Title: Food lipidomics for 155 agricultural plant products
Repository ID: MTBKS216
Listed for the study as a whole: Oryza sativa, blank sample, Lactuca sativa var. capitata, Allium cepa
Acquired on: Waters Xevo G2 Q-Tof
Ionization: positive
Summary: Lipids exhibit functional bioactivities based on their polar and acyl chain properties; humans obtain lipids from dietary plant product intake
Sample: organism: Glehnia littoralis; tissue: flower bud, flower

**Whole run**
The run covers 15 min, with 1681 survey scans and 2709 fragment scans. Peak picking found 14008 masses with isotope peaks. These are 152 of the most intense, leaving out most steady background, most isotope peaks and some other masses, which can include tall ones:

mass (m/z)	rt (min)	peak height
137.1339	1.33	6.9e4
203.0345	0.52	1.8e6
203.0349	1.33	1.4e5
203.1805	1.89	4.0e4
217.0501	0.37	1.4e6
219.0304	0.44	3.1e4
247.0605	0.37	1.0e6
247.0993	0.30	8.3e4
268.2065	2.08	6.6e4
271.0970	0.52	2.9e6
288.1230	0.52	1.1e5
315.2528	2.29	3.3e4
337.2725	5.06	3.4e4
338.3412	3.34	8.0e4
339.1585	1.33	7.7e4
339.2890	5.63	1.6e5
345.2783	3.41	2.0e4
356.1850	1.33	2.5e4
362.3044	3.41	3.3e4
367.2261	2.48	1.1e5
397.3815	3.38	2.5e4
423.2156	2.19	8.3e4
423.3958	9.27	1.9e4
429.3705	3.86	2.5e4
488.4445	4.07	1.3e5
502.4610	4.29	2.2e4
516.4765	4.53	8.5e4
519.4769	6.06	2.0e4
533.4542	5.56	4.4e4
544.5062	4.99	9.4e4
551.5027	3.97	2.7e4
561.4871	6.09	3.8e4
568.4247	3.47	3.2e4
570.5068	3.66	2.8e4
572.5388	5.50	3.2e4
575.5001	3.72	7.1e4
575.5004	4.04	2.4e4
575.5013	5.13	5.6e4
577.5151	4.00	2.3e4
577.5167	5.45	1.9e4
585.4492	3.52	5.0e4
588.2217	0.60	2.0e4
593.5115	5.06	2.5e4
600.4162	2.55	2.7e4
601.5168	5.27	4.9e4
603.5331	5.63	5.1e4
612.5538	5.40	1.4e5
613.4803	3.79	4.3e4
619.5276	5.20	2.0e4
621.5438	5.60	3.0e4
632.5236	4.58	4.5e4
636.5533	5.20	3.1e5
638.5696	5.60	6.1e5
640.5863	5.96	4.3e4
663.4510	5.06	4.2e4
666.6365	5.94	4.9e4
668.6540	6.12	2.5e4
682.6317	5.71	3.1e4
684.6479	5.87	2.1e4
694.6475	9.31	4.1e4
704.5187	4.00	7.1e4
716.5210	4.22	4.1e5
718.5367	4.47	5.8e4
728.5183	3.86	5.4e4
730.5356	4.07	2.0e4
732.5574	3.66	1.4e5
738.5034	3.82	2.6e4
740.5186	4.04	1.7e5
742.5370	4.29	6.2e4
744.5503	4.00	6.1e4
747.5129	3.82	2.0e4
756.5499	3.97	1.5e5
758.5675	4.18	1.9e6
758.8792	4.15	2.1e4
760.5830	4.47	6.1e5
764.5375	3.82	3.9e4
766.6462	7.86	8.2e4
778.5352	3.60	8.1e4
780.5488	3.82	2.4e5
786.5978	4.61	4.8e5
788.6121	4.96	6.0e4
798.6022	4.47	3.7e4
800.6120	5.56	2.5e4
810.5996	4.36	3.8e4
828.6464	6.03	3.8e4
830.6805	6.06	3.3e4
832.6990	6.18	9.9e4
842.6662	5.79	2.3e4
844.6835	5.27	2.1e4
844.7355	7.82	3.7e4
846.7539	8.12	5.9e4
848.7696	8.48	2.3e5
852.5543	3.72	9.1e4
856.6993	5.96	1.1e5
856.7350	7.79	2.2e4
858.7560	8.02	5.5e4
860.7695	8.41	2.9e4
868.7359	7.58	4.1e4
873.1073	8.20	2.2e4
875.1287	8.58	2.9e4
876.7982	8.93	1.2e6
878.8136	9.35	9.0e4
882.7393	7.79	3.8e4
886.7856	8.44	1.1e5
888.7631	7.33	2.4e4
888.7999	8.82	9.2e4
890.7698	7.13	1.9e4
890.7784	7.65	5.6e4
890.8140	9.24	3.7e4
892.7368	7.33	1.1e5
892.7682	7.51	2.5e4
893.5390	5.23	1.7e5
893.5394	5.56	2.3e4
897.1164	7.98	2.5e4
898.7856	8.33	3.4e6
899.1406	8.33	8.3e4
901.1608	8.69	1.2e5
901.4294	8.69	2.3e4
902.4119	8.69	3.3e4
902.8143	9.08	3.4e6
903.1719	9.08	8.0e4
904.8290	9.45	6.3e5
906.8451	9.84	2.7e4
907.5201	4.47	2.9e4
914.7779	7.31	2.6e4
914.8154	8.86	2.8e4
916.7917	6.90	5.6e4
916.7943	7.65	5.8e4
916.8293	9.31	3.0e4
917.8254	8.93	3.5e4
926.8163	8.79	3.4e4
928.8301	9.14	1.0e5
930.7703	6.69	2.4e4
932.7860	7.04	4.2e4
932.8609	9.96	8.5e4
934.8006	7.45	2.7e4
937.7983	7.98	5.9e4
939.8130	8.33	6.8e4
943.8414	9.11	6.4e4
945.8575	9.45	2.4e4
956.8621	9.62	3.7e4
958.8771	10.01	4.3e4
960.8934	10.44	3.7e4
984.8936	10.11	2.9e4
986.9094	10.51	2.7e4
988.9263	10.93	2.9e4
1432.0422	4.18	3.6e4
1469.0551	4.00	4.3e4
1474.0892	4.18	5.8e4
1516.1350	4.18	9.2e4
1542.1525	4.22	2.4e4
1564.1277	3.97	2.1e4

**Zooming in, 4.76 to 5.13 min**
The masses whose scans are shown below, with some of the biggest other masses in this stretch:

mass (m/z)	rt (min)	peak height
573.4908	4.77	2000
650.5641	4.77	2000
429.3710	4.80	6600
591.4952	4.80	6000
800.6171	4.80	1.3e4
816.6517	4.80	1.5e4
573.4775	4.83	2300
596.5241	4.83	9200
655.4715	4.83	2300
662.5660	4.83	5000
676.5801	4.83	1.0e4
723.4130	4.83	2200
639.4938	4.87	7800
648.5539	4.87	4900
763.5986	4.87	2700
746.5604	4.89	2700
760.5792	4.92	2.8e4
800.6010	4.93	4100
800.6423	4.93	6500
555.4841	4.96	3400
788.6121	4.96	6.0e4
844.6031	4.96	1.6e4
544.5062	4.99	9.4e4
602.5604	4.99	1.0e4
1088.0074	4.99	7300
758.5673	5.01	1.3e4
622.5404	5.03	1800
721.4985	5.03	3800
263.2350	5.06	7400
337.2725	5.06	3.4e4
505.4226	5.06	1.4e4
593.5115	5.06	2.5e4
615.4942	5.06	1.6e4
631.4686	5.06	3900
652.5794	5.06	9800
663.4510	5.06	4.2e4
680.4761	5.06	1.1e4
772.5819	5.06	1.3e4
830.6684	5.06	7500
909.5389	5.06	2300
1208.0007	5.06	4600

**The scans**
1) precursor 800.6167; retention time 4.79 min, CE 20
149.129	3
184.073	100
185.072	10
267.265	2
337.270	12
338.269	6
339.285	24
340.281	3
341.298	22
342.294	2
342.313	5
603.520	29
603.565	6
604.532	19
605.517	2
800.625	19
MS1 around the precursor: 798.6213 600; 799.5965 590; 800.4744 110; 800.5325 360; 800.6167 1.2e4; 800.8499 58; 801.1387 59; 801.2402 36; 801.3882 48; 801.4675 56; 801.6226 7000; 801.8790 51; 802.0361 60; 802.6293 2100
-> Ion formula probably C45H87NO8P+. Estimated probability 0.83. Class: Glycerophospholipids.
Peak assignments: 184.073 C5H15NO4P+; 338.269 C20H36NO3+; 604.532 C38H70NO4+; 800.625 precursor

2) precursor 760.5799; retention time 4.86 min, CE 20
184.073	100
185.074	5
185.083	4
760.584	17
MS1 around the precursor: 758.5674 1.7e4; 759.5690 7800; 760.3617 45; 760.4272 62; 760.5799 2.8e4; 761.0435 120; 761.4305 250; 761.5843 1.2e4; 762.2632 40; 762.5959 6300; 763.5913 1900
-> phosphatidylcholine; PC 34:1; C42H82NO8P; [M+H]+.
Peak assignments: 184.073 C5H15NO4P+; 760.584 precursor

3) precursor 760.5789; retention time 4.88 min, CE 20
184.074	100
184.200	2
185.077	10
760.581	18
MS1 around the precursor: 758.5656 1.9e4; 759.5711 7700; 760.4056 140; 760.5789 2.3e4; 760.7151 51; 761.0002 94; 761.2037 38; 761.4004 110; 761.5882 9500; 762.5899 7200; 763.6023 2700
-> Likely formula C42H82NO8P ([M+H]+, ion C42H83NO8P+). Estimated probability 0.98. Class: Glycerophospholipids.
Peak assignments: 184.074 C5H15NO4P+; 760.581 precursor

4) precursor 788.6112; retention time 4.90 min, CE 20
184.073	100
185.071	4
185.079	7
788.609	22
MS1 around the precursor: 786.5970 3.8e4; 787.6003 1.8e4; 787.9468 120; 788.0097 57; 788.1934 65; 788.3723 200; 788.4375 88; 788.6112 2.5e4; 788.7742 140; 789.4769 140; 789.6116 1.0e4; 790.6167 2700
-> [M+H]+ of PC 36:1, C44H86NO8P (rule-based lipid annotation). Only the total of carbons and double bonds is known.
Peak assignments: 184.073 C5H15NO4P+

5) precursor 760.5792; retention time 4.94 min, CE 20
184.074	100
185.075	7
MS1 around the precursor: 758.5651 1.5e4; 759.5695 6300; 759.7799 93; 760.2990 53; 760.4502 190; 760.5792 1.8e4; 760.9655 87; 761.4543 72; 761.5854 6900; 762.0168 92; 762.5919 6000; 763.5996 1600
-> Likely formula C42H82NO8P ([M+H]+, ion C42H83NO8P+). Estimated probability 0.98. Class: Glycerophospholipids.
Peak assignments: 184.074 C5H15NO4P+

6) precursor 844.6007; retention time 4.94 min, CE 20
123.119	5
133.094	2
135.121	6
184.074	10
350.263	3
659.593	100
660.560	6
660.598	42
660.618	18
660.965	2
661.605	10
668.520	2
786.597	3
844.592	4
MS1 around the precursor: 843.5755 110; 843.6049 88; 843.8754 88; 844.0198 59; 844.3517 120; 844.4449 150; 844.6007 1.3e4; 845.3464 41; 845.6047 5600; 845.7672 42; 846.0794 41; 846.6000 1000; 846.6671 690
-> phosphatidylserine; PS 40:2; C46H86NO10P; [M+H]+.
Peak assignments: 123.119 C9H15+; 660.560 C41H74NO5+

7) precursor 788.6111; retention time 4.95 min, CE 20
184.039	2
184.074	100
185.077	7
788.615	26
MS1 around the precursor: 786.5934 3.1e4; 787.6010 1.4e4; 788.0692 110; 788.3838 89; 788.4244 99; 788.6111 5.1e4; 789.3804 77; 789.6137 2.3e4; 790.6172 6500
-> Level 3: PC 36:1 | C44H86NO8P | [M+H]+.
Peak assignments: 184.074 C5H15NO4P+; 788.615 precursor

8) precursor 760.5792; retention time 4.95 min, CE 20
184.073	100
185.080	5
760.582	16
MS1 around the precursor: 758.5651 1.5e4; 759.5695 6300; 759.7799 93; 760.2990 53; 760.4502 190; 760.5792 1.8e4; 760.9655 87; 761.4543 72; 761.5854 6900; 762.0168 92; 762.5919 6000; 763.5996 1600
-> phosphatidylcholine; PC 34:1; C42H82NO8P; [M+H]+. Sum composition; the individual chains are not resolved.
Peak assignments: 184.073 C5H15NO4P+; 760.582 precursor

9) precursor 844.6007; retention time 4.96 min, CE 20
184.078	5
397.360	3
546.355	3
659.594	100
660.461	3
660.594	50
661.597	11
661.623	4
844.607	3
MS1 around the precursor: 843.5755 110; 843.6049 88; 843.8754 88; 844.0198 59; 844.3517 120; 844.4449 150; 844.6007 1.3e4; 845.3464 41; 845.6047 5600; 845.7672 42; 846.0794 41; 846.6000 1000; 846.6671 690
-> Fragments are those of a phosphatidylserine. Mass fits PS 40:2, C46H86NO10P, as [M+H]+.
Peak assignments: 184.078 C12H10NO+; 844.607 precursor

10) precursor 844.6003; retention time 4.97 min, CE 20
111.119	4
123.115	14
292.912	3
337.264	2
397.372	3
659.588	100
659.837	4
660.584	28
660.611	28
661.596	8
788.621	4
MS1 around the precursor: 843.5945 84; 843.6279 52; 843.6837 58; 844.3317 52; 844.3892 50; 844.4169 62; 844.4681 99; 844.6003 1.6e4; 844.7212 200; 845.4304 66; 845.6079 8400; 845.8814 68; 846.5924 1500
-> Likely formula C46H86NO10P ([M+H]+, ion C46H87NO10P+). Estimated probability 0.86. Class: Glycerophospholipids. This scan alone may not settle the call.
Peak assignments: 660.611 C39H83NO4P+

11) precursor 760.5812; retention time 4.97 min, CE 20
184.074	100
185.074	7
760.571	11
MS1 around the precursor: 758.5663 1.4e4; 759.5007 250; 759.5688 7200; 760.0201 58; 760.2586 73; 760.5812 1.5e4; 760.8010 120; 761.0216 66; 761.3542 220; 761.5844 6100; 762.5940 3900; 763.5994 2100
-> phosphatidylcholine; PC 34:1; C42H82NO8P; [M+H]+.
Peak assignments: 184.074 C5H15NO4P+

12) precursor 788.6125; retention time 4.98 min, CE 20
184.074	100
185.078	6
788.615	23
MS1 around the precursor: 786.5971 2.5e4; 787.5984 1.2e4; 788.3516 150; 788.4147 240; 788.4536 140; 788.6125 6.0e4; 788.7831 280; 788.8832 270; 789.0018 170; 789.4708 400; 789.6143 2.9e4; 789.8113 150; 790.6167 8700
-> Lipid: PC 36:1 (C44H86NO8P, [M+H]+). Only the total of carbons and double bonds is known.
Peak assignments: 184.074 C5H15NO4P+; 788.615 precursor

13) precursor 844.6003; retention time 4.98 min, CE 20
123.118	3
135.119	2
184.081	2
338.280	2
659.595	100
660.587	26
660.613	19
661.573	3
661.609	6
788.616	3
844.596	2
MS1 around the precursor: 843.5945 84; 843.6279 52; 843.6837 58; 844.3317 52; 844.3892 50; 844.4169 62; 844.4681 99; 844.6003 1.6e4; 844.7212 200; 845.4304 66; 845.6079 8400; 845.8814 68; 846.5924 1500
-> Lipid: PS 40:2 (C46H86NO10P, [M+H]+).

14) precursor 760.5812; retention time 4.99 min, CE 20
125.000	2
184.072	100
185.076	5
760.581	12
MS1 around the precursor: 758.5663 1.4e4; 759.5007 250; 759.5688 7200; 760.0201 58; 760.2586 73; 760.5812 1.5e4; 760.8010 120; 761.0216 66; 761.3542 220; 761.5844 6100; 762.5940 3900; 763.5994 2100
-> phosphatidylcholine; PC 34:1; C42H82NO8P; [M+H]+.

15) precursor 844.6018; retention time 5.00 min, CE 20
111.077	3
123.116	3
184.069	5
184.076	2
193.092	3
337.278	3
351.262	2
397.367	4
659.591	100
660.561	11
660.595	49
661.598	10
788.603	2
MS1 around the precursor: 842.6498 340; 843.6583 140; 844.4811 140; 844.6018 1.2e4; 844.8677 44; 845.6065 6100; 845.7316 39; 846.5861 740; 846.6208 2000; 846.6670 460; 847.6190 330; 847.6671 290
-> Lipid PS 40:2 (C46H86NO10P, [M+H]+); chains and positions are not fixed. Estimated probability 0.92.

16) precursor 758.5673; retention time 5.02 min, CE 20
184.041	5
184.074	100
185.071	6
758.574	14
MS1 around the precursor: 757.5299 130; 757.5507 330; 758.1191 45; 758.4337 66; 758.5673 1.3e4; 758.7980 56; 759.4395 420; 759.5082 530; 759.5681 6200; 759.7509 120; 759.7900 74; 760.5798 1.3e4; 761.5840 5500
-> Likely formula C42H80NO8P ([M+H]+, ion C42H81NO8P+). Estimated probability 0.93. Class: Glycerophospholipids.
Peak assignments: 184.041 C11H6NO2+; 184.074 C5H15NO4P+; 758.574 precursor

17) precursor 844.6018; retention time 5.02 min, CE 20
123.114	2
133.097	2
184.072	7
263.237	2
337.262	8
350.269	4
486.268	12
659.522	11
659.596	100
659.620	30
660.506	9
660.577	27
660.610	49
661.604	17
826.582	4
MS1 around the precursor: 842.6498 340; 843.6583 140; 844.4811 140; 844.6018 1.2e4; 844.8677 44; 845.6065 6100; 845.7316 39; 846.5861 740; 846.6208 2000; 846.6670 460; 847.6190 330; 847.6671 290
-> PS 40:2, C46H86NO10P, [M+H]+; phosphatidylserine by its class-specific fragments.
Peak assignments: 337.262 C17H37O6+; 350.269 C21H36NO3+; 659.522 C41H71O6+; 659.620 C40H83O6+; 660.610 C39H83NO4P+

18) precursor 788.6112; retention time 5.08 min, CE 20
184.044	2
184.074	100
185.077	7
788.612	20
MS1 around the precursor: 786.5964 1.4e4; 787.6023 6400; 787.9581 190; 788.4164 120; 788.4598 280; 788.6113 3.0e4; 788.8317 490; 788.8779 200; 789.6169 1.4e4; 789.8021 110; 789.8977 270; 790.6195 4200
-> Lipid: PC 36:1 (C44H86NO8P, [M+H]+).
Peak assignments: 184.074 C5H15NO4P+

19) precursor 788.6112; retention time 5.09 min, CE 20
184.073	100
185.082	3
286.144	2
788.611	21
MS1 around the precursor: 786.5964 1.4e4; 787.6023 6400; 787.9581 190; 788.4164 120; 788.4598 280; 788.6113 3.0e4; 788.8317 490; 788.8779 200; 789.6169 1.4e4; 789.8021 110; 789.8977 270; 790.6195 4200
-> Fragments are those of a phosphatidylcholine. Mass fits PC 36:1, C44H86NO8P, as [M+H]+.
Peak assignments: 184.073 C5H15NO4P+; 788.611 precursor

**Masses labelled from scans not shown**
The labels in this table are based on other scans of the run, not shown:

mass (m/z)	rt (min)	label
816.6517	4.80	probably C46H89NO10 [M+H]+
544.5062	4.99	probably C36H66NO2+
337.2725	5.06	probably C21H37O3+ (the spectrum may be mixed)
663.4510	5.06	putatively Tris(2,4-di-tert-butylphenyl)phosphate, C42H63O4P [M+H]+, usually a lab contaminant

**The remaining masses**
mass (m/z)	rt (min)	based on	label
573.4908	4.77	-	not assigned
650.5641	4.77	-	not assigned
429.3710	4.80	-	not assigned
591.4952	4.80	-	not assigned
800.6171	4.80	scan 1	tentatively C45H87NO8P+
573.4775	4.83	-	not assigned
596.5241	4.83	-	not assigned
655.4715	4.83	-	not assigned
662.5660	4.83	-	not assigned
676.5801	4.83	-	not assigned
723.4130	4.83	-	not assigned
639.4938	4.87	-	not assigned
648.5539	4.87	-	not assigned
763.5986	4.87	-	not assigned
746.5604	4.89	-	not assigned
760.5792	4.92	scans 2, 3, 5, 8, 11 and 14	PC 34:1, C42H82NO8P [M+H]+
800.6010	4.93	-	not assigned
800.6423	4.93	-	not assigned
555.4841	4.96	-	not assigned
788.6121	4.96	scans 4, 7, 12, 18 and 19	PC 36:1, C44H86NO8P [M+H]+
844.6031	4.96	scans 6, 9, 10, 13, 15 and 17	PS 40:2, C46H86NO10P [M+H]+
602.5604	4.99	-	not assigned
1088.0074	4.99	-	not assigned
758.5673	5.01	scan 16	probably C42H80NO8P [M+H]+
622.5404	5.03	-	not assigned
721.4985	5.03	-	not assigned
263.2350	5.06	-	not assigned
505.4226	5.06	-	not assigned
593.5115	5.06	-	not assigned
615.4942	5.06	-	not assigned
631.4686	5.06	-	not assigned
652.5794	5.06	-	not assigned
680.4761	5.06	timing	probably [M+NH4]+ of the molecule that gives 663.4510 (putatively Tris(2,4-di-tert-butylphenyl)phosphate), usually a lab contaminant
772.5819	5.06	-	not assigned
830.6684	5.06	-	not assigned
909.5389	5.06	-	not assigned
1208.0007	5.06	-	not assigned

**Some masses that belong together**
- At 5.06 min, 2 masses probably come from one molecule, putatively Tris(2,4-di-tert-butylphenyl)phosphate (C42H63O4P), usually a lab contaminant: 663.4510 [M+H]+ and 680.4761 [M+NH4]+.